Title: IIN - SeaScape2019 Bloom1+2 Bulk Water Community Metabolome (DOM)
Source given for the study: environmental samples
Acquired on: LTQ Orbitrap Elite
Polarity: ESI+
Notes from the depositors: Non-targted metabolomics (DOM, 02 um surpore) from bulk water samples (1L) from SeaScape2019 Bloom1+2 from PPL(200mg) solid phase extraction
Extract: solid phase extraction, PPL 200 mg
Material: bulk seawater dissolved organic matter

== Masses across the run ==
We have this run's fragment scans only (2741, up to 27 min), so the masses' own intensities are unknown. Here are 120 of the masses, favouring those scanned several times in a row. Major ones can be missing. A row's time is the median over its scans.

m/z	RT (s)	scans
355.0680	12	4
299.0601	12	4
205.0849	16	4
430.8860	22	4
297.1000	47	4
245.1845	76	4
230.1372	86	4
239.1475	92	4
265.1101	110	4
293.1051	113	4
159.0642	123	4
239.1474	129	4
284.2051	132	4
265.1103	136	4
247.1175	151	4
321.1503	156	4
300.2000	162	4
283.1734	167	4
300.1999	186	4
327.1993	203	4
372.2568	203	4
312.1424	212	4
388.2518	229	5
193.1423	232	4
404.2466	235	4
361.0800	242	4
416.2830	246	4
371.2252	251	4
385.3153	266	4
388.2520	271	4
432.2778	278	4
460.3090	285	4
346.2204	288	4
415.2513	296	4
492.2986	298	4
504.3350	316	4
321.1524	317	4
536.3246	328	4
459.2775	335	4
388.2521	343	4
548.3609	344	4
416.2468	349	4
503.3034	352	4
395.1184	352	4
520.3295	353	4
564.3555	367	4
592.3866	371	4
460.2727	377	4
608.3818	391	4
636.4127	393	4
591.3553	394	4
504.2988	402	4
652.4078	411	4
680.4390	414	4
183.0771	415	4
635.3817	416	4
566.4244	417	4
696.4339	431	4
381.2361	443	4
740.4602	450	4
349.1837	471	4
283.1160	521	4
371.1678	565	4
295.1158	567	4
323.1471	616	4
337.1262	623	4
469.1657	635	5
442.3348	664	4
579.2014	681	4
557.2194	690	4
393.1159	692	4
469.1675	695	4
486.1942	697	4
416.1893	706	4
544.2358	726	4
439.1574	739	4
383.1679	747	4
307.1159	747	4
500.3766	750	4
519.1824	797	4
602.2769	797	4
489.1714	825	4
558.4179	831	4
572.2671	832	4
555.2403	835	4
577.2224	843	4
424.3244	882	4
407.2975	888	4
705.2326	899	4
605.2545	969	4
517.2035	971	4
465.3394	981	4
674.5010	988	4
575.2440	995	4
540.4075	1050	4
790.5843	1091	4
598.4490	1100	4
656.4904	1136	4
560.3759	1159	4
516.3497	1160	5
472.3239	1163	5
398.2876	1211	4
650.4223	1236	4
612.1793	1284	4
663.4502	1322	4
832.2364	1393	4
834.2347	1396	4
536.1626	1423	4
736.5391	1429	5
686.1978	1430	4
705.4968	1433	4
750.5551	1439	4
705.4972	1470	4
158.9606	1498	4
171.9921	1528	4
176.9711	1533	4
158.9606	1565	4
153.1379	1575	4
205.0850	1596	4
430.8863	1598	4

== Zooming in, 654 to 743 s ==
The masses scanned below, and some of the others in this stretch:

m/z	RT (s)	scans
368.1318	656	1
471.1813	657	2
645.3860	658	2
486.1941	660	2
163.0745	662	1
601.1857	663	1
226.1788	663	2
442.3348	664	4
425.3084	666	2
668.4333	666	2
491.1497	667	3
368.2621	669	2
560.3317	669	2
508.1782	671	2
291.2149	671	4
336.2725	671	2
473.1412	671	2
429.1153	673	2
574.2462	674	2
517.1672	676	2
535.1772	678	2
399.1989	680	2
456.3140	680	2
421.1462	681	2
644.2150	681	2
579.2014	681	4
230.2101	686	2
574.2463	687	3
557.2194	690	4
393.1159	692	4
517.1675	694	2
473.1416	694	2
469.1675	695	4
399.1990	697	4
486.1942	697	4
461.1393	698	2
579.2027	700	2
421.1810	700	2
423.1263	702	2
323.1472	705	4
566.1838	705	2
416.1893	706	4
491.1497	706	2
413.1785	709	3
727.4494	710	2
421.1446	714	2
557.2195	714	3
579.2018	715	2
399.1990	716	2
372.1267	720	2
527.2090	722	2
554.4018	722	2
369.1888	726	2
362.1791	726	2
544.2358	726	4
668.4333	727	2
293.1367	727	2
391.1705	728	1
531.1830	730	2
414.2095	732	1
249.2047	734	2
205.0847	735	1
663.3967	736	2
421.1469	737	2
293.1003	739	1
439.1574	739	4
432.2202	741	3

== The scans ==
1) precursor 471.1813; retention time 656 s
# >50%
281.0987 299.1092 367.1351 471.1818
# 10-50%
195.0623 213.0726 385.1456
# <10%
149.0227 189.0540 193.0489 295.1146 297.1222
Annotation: Likely CC(O)CC(=O)OC(C)CC(=O)OC(C)CC(=O)OC(C)CC(=O)OC(C)CC(=O)O (C20H32O11, [M+Na]+).
Candidates for C20H32O11 [M+Na]+, with the chance of each: CC(O)CC(=O)OC(C)CC(=O)OC(C)CC(=O)OC(C)CC(=O)OC(C)CC(=O)O, p=78% | none of these, p=22%
Peak assignments: 193.0489 = C10H9O4+ | 195.0623 = C8H12NaO4+ | 213.0726 = C8H14NaO5+ | 281.0987 = C12H18NaO6+ | 299.1092 = C12H20NaO7+ | 367.1351 = C16H24NaO8+ | 385.1456 = C16H26NaO9+ loss of C4H6O2 | 471.1818 = precursor

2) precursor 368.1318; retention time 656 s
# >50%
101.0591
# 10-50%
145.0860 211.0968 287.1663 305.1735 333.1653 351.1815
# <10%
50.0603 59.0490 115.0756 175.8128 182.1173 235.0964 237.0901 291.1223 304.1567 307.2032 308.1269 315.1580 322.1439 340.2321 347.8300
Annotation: Low-mass fragments fit 101.0591 C5H9O2+, 59.0490 C3H7O+. Tentative formulas, best first: C17H22NO8+, score 0.16.

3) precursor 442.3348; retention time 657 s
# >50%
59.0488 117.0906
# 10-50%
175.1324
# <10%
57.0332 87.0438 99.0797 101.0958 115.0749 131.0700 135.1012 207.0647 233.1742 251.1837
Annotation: Likely PPG (7), CC(O)COC(C)COC(C)COC(C)COC(C)COC(C)COC(C)CO (C21H44O8, [M+NH4]+).
Candidates for C21H44O8 [M+NH4]+, with the chance of each: PPG (7), CC(O)COC(C)COC(C)COC(C)COC(C)COC(C)COC(C)CO, p=85% | CC(O)COCC(C)OCC(C)OCC(C)OCC(C)OCC(C)OCC(C)O, p=3% | none of these, p=12%
Peak assignments: 57.0332 = C3H5O+ | 59.0488 = C3H7O+ | 115.0749 = C6H11O2+ | 117.0906 = C6H13O2+ | 135.1012 = C6H15O3+ | 175.1324 = C9H19O3+ | 233.1742 = C12H25O4+

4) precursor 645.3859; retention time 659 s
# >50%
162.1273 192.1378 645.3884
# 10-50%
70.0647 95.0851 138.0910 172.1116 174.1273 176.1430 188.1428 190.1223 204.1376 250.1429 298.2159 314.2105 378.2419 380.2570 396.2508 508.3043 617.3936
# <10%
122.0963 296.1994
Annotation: Mass differences fit CO to 617.3936. Tentative formulas, best first: C39H53N2O6+, score 0.66. The first would be C39H52N2O6 as [M+H]+. Under C39H53N2O6+: assigned product ions: 617.3936 C38H53N2O5+, 508.3043 C31H42NO5+, 396.2508 C25H34NO3+, 380.2570 C25H34NO2+, 378.2419 C25H32NO2+, 314.2105 C20H28NO2+, 298.2159 C20H28NO+, 296.1994 C20H26NO+, 250.1429 C14H20NO3+, 204.1376 C13H18NO+, 192.1378 C12H18NO+, 190.1223 C12H16NO+, 188.1428 C13H18N+, 176.1430 C12H18N+, 174.1273 C12H16N+, 172.1116 C12H14N+, 162.1273 C11H16N+, 138.0910 C8H12NO+, 122.0963 C8H12N+, 95.0851 C7H11+, 70.0647 C4H8N+.

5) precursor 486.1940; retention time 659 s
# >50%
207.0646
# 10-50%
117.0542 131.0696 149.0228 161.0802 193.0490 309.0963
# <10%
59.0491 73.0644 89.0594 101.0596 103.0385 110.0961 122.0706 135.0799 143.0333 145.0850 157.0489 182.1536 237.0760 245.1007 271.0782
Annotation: C22H32NO11+; most likely C22H28O11 as [M+NH4]+. No structure assigned.
Peak assignments: 59.0491 = C3H7O+ | 73.0644 = C4H9O+ | 89.0594 = C4H9O2+ | 101.0596 = C5H9O2+ | 103.0385 = C4H7O3+ | 117.0542 = C5H9O3+ | 131.0696 = C6H11O3+ | 145.0850 = C7H13O3+ | 149.0228 = C8H5O3+ | 157.0489 = C7H9O4+ | 161.0802 = C7H13O4+ | 182.1536 = C11H20NO+ | 193.0490 = C10H9O4+ | 207.0646 = C11H11O4+ | 245.1007 = C11H17O6+ | 309.0963 = C15H17O7+

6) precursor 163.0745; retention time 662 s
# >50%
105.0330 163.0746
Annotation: C10H11O2+; most likely C10H10O2 as [M+H]+. No structure assigned.
Candidates for C10H10O2 [M+H]+, with the chance of each: Allyl benzoate, C=CCOC(=O)c1ccccc1, p=25% | Benzoylacetone, CC(=O)CC(=O)c1ccccc1, p=17% | 1-hexa-1,3,5-triynoxybutan-2-ol, C#CC#CC#COCC(O)CC, p=17% | none of these, p=41%
Peak assignments: 105.0330 = C7H5O+ loss of C3H6O | 163.0746 = precursor

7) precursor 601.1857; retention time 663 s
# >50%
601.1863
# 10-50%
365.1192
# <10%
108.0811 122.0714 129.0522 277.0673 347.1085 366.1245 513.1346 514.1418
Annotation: Likely O=C(OCCOCCO)c1ccccc1C(=O)OCCOCCOC(=O)c1ccccc1C(=O)OCCOCCO (C28H34O13, [M+Na]+).
Candidates for C28H34O13 [M+Na]+, with the chance of each: O=C(OCCOCCO)c1ccccc1C(=O)OCCOCCOC(=O)c1ccccc1C(=O)OCCOCCO, p=72% | none of these, p=28%
Peak assignments: 129.0522 = C4H10NaO3+ | 277.0673 = C12H14NaO6+ | 347.1085 = C16H20NaO7+ | 365.1192 = C16H22NaO8+ | 513.1346 = C24H26NaO11+ loss of C4H8O2 | 601.1863 = precursor

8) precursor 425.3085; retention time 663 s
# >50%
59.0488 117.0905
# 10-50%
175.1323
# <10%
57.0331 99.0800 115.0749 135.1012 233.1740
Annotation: Appears at about the same time as scan 3, and the two masses fit one molecule, C21H44O8, as [M+NH4]+ there and [M+H]+ here. [M+H]+, C21H44O8, CC(O)COC(C)COC(C)COC(C)COC(C)COC(C)COC(C)CO, PPG (7) [level 2].
Peak assignments: 57.0331 = C3H5O+ | 59.0488 = C3H7O+ | 99.0800 = C6H11O+ | 115.0749 = C6H11O2+ | 117.0905 = C6H13O2+ | 175.1323 = C9H19O3+ | 233.1740 = C12H25O4+

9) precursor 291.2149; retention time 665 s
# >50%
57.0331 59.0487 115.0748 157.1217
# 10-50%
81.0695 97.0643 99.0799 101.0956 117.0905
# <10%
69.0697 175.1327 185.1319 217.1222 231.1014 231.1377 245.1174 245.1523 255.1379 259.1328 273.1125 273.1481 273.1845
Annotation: [M+H]+ of C15H30O5; a weak lead is C=CCOCC(C)OCC(C)OCC(C)OCC(C)O or something close to it.
Candidates for C15H30O5 [M+H]+, with the chance of each: C=CCOCC(C)OCC(C)OCC(C)OCC(C)O, p=40% | 2-[2-[2-(2-prop-2-enoxypropoxy)propoxy]propoxy]propan-1-ol, C=CCOC(C)COC(C)COC(C)COC(C)CO, p=18% | none of these, p=42%
Peak assignments: 57.0331 = C3H5O+ | 59.0487 = C3H7O+ | 81.0695 = C6H9+ | 97.0643 = C6H9O+ | 99.0799 = C6H11O+ | 101.0956 = C6H13O+ | 115.0748 = C6H11O2+ | 117.0905 = C6H13O2+ | 157.1217 = C9H17O2+ | 175.1327 = C9H19O3+

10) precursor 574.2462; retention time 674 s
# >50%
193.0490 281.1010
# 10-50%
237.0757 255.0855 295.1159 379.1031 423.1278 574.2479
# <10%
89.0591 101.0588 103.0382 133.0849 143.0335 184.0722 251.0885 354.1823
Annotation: C26H40NO13+; most likely C26H36O13 as [M+NH4]+. No structure assigned. Likely class: Carboxylic acids and derivatives.
Peak assignments: 89.0591 = C4H9O2+ | 101.0588 = C5H9O2+ | 103.0382 = C4H7O3+ | 133.0849 = C6H13O3+ | 143.0335 = C6H7O4+ | 193.0490 = C10H9O4+ | 237.0757 = C12H13O5+ | 255.0855 = C12H15O6+ | 281.1010 = C14H17O6+ | 295.1159 = C15H19O6+ | 574.2479 = precursor

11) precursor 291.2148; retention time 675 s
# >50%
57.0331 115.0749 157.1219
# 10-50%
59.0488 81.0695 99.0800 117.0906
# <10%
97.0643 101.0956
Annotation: [M+H]+ of C15H30O5; a weak lead is C=CCOCC(C)OCC(C)OCC(C)OCC(C)O or something close to it.
Candidates for C15H30O5 [M+H]+, with the chance of each: C=CCOCC(C)OCC(C)OCC(C)OCC(C)O, p=40% | 2-[2-[2-(2-prop-2-enoxypropoxy)propoxy]propoxy]propan-1-ol, C=CCOC(C)COC(C)COC(C)COC(C)CO, p=18% | none of these, p=42%
Peak assignments: 57.0331 = C3H5O+ | 59.0488 = C3H7O+ | 81.0695 = C6H9+ | 97.0643 = C6H9O+ | 99.0800 = C6H11O+ | 101.0956 = C6H13O+ | 115.0749 = C6H11O2+ | 117.0906 = C6H13O2+ | 157.1219 = C9H17O2+

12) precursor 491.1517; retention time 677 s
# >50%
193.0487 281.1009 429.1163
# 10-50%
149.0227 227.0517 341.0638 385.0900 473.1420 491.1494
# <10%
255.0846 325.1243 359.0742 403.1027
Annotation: [M+H]+ of C24H26O11; a weak lead is O=C(OCCO)c1ccc(C(=O)OCCOC(=O)c2ccc(C(=O)OCCOCCO)cc2)cc1 or something close to it. Likely class: Carboxylic acids and derivatives.
Candidates for C24H26O11 [M+H]+, with the chance of each: O=C(OCCO)c1ccc(C(=O)OCCOC(=O)c2ccc(C(=O)OCCOCCO)cc2)cc1, p=24% | none of these, p=76%
Peak assignments: 149.0227 = C8H5O3+ | 193.0487 = C10H9O4+ | 255.0846 = C12H15O6+ | 281.1009 = C14H17O6+ | 341.0638 = C18H13O7+ | 359.0742 = C18H15O8+ | 385.0900 = C20H17O8+ | 429.1163 = C22H21O9+ loss of C2H6O2 | 473.1420 = C24H25O10+ loss of H2O | 491.1494 = precursor

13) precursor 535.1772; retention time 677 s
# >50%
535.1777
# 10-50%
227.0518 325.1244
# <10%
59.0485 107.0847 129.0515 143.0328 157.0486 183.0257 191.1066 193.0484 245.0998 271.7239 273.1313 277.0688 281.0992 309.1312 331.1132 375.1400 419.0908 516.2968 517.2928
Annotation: Tentative composition C24H32NaO12+.
Peak assignments: 129.0515 = C4H10NaO3+ | 143.0328 = C6H7O4+ | 157.0486 = C7H9O4+ | 183.0257 = C6H8NaO5+ | 193.0484 = C10H9O4+ | 227.0518 = C8H12NaO6+ | 273.1313 = C13H21O6+ | 281.0992 = C12H18NaO6+ | 309.1312 = C16H21O6+ | 325.1244 = C14H22NaO7+ | 375.1400 = C18H24NaO7+ | 535.1777 = precursor

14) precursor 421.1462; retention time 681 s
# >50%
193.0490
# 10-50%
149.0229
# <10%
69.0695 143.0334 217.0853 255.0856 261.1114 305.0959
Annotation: Tentative composition C19H26NaO9+. This ion alone may not settle the call.
Peak assignments: 69.0695 = C5H9+ | 149.0229 = C8H5O3+ | 193.0490 = C10H9O4+ | 255.0856 = C12H15O6+

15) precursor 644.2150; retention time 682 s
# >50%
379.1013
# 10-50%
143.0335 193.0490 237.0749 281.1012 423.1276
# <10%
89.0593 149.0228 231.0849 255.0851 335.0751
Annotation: [M+NH4]+ of C28H34O16; a weak lead is O=C(O)C=CC(=O)OCCOCCOCCOC(=O)c1ccc(C(=O)OCCOCCOCCOC(=O)C=CC(=O)O)cc1 or something close to it.
Peak assignments: 89.0593 = C4H9O2+ | 143.0335 = C6H7O4+ | 193.0490 = C10H9O4+ | 237.0749 = C12H13O5+ | 281.1012 = C14H17O6+ | 335.0751 = C16H15O8+ | 379.1013 = C18H19O9+ | 423.1276 = C20H23O10+

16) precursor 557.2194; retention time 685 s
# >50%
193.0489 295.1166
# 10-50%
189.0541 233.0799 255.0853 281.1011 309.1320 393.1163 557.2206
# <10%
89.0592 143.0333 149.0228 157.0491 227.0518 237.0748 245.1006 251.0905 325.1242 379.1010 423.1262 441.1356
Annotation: Tentative composition C26H37O13+. This ion alone may not settle the call.
Peak assignments: 89.0592 = C4H9O2+ | 149.0228 = C8H5O3+ | 189.0541 = C11H9O3+ | 193.0489 = C10H9O4+ | 233.0799 = C13H13O4+ | 237.0748 = C12H13O5+ | 251.0905 = C13H15O5+ | 255.0853 = C12H15O6+ | 281.1011 = C14H17O6+ | 295.1166 = C15H19O6+ | 309.1320 = C16H21O6+ | 379.1010 = C18H19O9+ | 393.1163 = C19H21O9+ | 557.2206 = precursor

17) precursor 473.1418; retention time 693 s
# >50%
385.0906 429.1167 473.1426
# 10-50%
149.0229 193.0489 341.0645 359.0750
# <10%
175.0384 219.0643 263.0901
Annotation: [M+H]+ of C24H24O10; a weak lead is O=C1OCCOCCOC(=O)c2cccc(c2)C(=O)OCCOCCOC(=O)c2cccc1c2 or something close to it. Likely class: Carboxylic acids and derivatives.
Peak assignments: 149.0229 = C8H5O3+ | 175.0384 = C10H7O3+ | 193.0489 = C10H9O4+ | 341.0645 = C18H13O7+ | 359.0750 = C18H15O8+ | 385.0906 = C20H17O8+ loss of C4H8O2 | 429.1167 = C22H21O9+ loss of C2H4O | 473.1426 = precursor

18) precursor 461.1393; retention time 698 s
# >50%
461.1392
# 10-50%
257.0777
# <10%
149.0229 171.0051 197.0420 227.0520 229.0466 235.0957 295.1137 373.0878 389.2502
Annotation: C21H26NaO10+; most likely C21H26O10 as [M+Na]+. No structure assigned.
Peak assignments: 149.0229 = C8H5O3+ | 227.0520 = C8H12NaO6+ | 229.0466 = C11H10NaO4+ | 235.0957 = C13H15O4+ | 257.0777 = C13H14NaO4+ | 373.0878 = C17H18NaO8+ loss of C4H8O2 | 461.1392 = precursor

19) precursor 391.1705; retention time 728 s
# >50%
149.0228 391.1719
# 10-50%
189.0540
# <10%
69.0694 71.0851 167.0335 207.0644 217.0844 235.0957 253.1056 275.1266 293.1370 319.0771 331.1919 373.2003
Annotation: Tentative composition C19H28NaO7+.
Peak assignments: 69.0694 = C5H9+ | 149.0228 = C8H5O3+ | 167.0335 = C8H7O4+ | 189.0540 = C11H9O3+ | 207.0644 = C11H11O4+ | 235.0957 = C13H15O4+ | 275.1266 = C16H19O4+ | 293.1370 = C16H21O5+ loss of C3H7NaO2 | 319.0771 = C14H16NaO7+ loss of C5H12 | 391.1719 = precursor

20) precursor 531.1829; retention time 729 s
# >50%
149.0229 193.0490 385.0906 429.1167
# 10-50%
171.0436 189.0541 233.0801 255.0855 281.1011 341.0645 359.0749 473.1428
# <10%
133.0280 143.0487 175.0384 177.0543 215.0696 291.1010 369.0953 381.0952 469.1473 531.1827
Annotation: Tentative composition C27H31O11+.
Peak assignments: 133.0280 = C8H5O2+ | 143.0487 = C10H7O+ | 149.0229 = C8H5O3+ | 171.0436 = C11H7O2+ | 175.0384 = C10H7O3+ | 177.0543 = C10H9O3+ | 189.0541 = C11H9O3+ | 193.0490 = C10H9O4+ | 233.0801 = C13H13O4+ | 255.0855 = C12H15O6+ | 281.1011 = C14H17O6+ | 341.0645 = C18H13O7+ | 359.0749 = C18H15O8+ | 369.0953 = C20H17O7+ | 385.0906 = C20H17O8+ | 429.1167 = C22H21O9+ | 473.1428 = C24H25O10+ loss of C3H6O | 531.1827 = precursor

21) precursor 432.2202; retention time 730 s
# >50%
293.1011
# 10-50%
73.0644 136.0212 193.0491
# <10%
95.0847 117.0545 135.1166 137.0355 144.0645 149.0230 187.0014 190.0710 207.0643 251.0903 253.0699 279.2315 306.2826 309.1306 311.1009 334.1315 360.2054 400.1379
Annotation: Low-mass fragments fit 144.0645 C6H10NO3+, 135.1166 C10H15+, 117.0545 C5H9O3+, 73.0644 C4H9O+.

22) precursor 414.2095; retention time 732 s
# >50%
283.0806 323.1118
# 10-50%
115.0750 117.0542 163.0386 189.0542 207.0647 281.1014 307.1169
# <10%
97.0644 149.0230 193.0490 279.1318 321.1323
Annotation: Tentative composition C20H32NO8+. This ion alone may not settle the call.
Peak assignments: 97.0644 = C6H9O+ | 115.0750 = C6H11O2+ | 117.0542 = C5H9O3+ | 149.0230 = C8H5O3+ | 163.0386 = C9H7O3+ | 189.0542 = C11H9O3+ | 193.0490 = C10H9O4+ | 207.0647 = C11H11O4+ | 281.1014 = C14H17O6+ | 283.0806 = C13H15O7+ | 321.1323 = C17H21O6+

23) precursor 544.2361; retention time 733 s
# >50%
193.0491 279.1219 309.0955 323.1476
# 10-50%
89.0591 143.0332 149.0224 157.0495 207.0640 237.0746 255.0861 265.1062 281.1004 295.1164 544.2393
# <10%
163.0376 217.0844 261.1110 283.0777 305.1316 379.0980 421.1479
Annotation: C25H38NO12+; most likely C25H34O12 as [M+NH4]+. No structure assigned.
Peak assignments: 89.0591 = C4H9O2+ | 143.0332 = C6H7O4+ | 149.0224 = C8H5O3+ | 157.0495 = C7H9O4+ | 163.0376 = C9H7O3+ | 193.0491 = C10H9O4+ | 207.0640 = C11H11O4+ | 217.0844 = C13H13O3+ | 237.0746 = C12H13O5+ | 255.0861 = C12H15O6+ | 261.1110 = C15H17O4+ | 265.1062 = C14H17O5+ | 279.1219 = C15H19O5+ | 281.1004 = C14H17O6+ | 295.1164 = C15H19O6+ | 309.0955 = C15H17O7+ | 323.1476 = C17H23O6+ | 544.2393 = precursor

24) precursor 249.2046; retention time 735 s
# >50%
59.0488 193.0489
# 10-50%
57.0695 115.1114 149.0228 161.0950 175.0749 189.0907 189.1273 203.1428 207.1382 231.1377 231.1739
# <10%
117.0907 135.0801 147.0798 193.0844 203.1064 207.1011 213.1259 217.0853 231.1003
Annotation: C13H29O4+; most likely C13H28O4 as [M+H]+. No structure assigned.

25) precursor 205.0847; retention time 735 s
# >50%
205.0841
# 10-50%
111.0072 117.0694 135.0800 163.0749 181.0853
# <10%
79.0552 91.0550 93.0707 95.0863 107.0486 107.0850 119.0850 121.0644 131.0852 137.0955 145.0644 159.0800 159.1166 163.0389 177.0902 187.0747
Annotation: Composition C12H13O3+; not identified further.
Peak assignments: 107.0486 = C7H7O+ loss of C5H6O2 | 107.0850 = C8H11+ loss of C4H2O3 | 111.0072 = C5H3O3+ loss of C7H10 | 117.0694 = C9H9+ loss of C3H4O3 | 119.0850 = C9H11+ loss of C3H2O3 | 121.0644 = C8H9O+ loss of C4H4O2 | 131.0852 = C10H11+ loss of C2H2O3 | 135.0800 = C9H11O+ loss of C3H2O2 | 145.0644 = C10H9O+ loss of C2H4O2 | 159.0800 = C11H11O+ loss of CH2O2 | 163.0389 = C9H7O3+ loss of C3H6 | 163.0749 = C10H11O2+ loss of C2H2O | 177.0902 = C11H13O2+ loss of CO | 187.0747 = C12H11O2+ loss of H2O | 205.0841 = precursor

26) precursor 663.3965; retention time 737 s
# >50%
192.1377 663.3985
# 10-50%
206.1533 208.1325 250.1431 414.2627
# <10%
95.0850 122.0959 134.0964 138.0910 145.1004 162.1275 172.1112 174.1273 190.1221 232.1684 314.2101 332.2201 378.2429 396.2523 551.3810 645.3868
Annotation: Tentative formulas, best first: C39H55N2O7+, score 0.58. The first would be C39H54N2O7 as [M+H]+. Under C39H55N2O7+: peaks explained: 414.2627 C25H36NO4+, 396.2523 C25H34NO3+, 332.2201 C20H30NO3+, 314.2101 C20H28NO2+, 250.1431 C14H20NO3+, 232.1684 C15H22NO+, 208.1325 C12H18NO2+, 206.1533 C13H20NO+, 192.1377 C12H18NO+, 190.1221 C12H16NO+, 138.0910 C8H12NO+, 134.0964 C9H12N+, 95.0850 C7H11+.

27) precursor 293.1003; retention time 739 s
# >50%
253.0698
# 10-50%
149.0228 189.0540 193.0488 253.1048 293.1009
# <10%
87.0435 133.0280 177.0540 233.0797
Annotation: Composition C15H17O6+; not identified further.
Peak assignments: 87.0435 = C4H7O2+ | 133.0280 = C8H5O2+ | 149.0228 = C8H5O3+ | 189.0540 = C11H9O3+ | 193.0488 = C10H9O4+ | 253.0698 = C12H13O6+ loss of C3H4 | 293.1009 = precursor

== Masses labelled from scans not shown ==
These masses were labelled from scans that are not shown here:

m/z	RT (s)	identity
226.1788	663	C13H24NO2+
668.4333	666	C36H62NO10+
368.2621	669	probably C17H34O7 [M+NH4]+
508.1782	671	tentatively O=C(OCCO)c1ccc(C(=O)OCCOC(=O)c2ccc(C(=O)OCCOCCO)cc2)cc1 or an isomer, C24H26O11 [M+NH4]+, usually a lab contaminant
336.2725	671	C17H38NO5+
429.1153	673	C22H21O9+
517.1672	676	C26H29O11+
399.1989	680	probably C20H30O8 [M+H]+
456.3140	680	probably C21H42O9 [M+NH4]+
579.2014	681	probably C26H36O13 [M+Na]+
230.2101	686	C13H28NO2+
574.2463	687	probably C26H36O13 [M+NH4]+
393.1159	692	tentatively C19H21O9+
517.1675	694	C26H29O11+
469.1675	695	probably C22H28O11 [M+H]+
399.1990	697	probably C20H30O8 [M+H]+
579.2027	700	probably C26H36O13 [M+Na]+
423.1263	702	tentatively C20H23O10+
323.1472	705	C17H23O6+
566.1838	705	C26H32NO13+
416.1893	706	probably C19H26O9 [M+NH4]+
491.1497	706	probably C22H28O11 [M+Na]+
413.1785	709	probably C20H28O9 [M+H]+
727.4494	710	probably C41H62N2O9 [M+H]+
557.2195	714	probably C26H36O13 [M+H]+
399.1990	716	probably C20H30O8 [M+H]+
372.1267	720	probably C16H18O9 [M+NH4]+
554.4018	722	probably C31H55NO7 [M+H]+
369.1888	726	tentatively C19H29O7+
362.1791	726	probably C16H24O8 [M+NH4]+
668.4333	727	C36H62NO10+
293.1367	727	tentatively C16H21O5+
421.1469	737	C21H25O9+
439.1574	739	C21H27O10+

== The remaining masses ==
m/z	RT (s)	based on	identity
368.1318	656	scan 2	no label
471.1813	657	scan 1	likely CC(O)CC(=O)OC(C)CC(=O)OC(C)CC(=O)OC(C)CC(=O)OC(C)CC(=O)O, C20H32O11 [M+Na]+
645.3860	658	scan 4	no label
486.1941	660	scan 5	probably C22H28O11 [M+NH4]+
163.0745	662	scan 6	probably C10H10O2 [M+H]+
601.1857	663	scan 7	likely O=C(OCCOCCO)c1ccccc1C(=O)OCCOCCOC(=O)c1ccccc1C(=O)OCCOCCO, C28H34O13 [M+Na]+, usually a lab contaminant
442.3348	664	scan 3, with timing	probably [M+NH4]+ of the molecule that gives 425.3084 (putatively PPG (7)), usually a lab contaminant
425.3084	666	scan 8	putatively PPG (7), C21H44O8 [M+H]+, usually a lab contaminant
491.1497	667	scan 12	tentatively O=C(OCCO)c1ccc(C(=O)OCCOC(=O)c2ccc(C(=O)OCCOCCO)cc2)cc1 or an isomer, C24H26O11 [M+H]+, usually a lab contaminant
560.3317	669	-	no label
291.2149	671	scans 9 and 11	tentatively C=CCOCC(C)OCC(C)OCC(C)OCC(C)O or an isomer, C15H30O5 [M+H]+, usually a lab contaminant
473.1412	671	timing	probably [M+H-H2O]+ of the molecule that gives 508.1782 (C24H26O11), usually a lab contaminant
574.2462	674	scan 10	probably C26H36O13 [M+NH4]+
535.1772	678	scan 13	tentatively C24H32NaO12+
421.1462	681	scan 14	tentatively C19H26NaO9+
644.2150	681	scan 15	tentatively O=C(O)C=CC(=O)OCCOCCOCCOC(=O)c1ccc(C(=O)OCCOCCOCCOC(=O)C=CC(=O)O)cc1 or an isomer, C28H34O16 [M+NH4]+, usually a lab contaminant
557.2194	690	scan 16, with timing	probably [M+H]+ of the molecule that gives 574.2463 (C26H36O13)
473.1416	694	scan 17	tentatively O=C1OCCOCCOC(=O)c2cccc(c2)C(=O)OCCOCCOC(=O)c2cccc1c2 or an isomer, C24H24O10 [M+H]+, usually a lab contaminant
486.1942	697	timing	probably [M+NH4]+ of the molecule that gives 469.1675 (C22H28O11)
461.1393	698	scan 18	probably C21H26O10 [M+Na]+
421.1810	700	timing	probably [M+Na]+ of the molecule that gives 399.1990 (C20H30O8)
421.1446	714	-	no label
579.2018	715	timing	probably [M+Na]+ of the molecule that gives 557.2195 (C26H36O13)
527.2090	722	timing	probably [M+H]+ of the molecule that gives 544.2358 (C25H34O12)
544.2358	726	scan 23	probably C25H34O12 [M+NH4]+
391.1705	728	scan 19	tentatively C19H28NaO7+
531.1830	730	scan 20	tentatively C27H31O11+
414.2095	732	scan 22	tentatively C20H32NO8+
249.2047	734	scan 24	probably C13H28O4 [M+H]+
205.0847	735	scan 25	C12H13O3+
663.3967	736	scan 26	no label
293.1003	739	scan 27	C15H17O6+
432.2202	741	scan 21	no label

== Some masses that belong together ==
- At 666 s, 2 masses probably come from one molecule, putatively PPG (7) (C21H44O8), usually a lab contaminant: 425.3084 [M+H]+ and 442.3348 [M+NH4]+.
- At 671 s, 2 masses probably come from one molecule, tentatively O=C(OCCO)c1ccc(C(=O)OCCOC(=O)c2ccc(C(=O)OCCOCCO)cc2)cc1 or an isomer (C24H26O11), usually a lab contaminant: 508.1782 [M+NH4]+ and 473.1412 [M+H-H2O]+.
- At 687 s, 2 masses probably come from one molecule, C26H36O13: 574.2463 [M+NH4]+ and 557.2194 [M+H]+.
- At 695 s, 2 masses probably come from one molecule, C22H28O11: 469.1675 [M+H]+ and 486.1942 [M+NH4]+.
- At 697 s, 2 masses probably come from one molecule, C20H30O8: 399.1990 [M+H]+ and 421.1810 [M+Na]+.
- At 714 s, 2 masses probably come from one molecule, C26H36O13: 557.2195 [M+H]+ and 579.2018 [M+Na]+.
- At 726 s, 2 masses probably come from one molecule, C25H34O12: 544.2358 [M+NH4]+ and 527.2090 [M+H]+.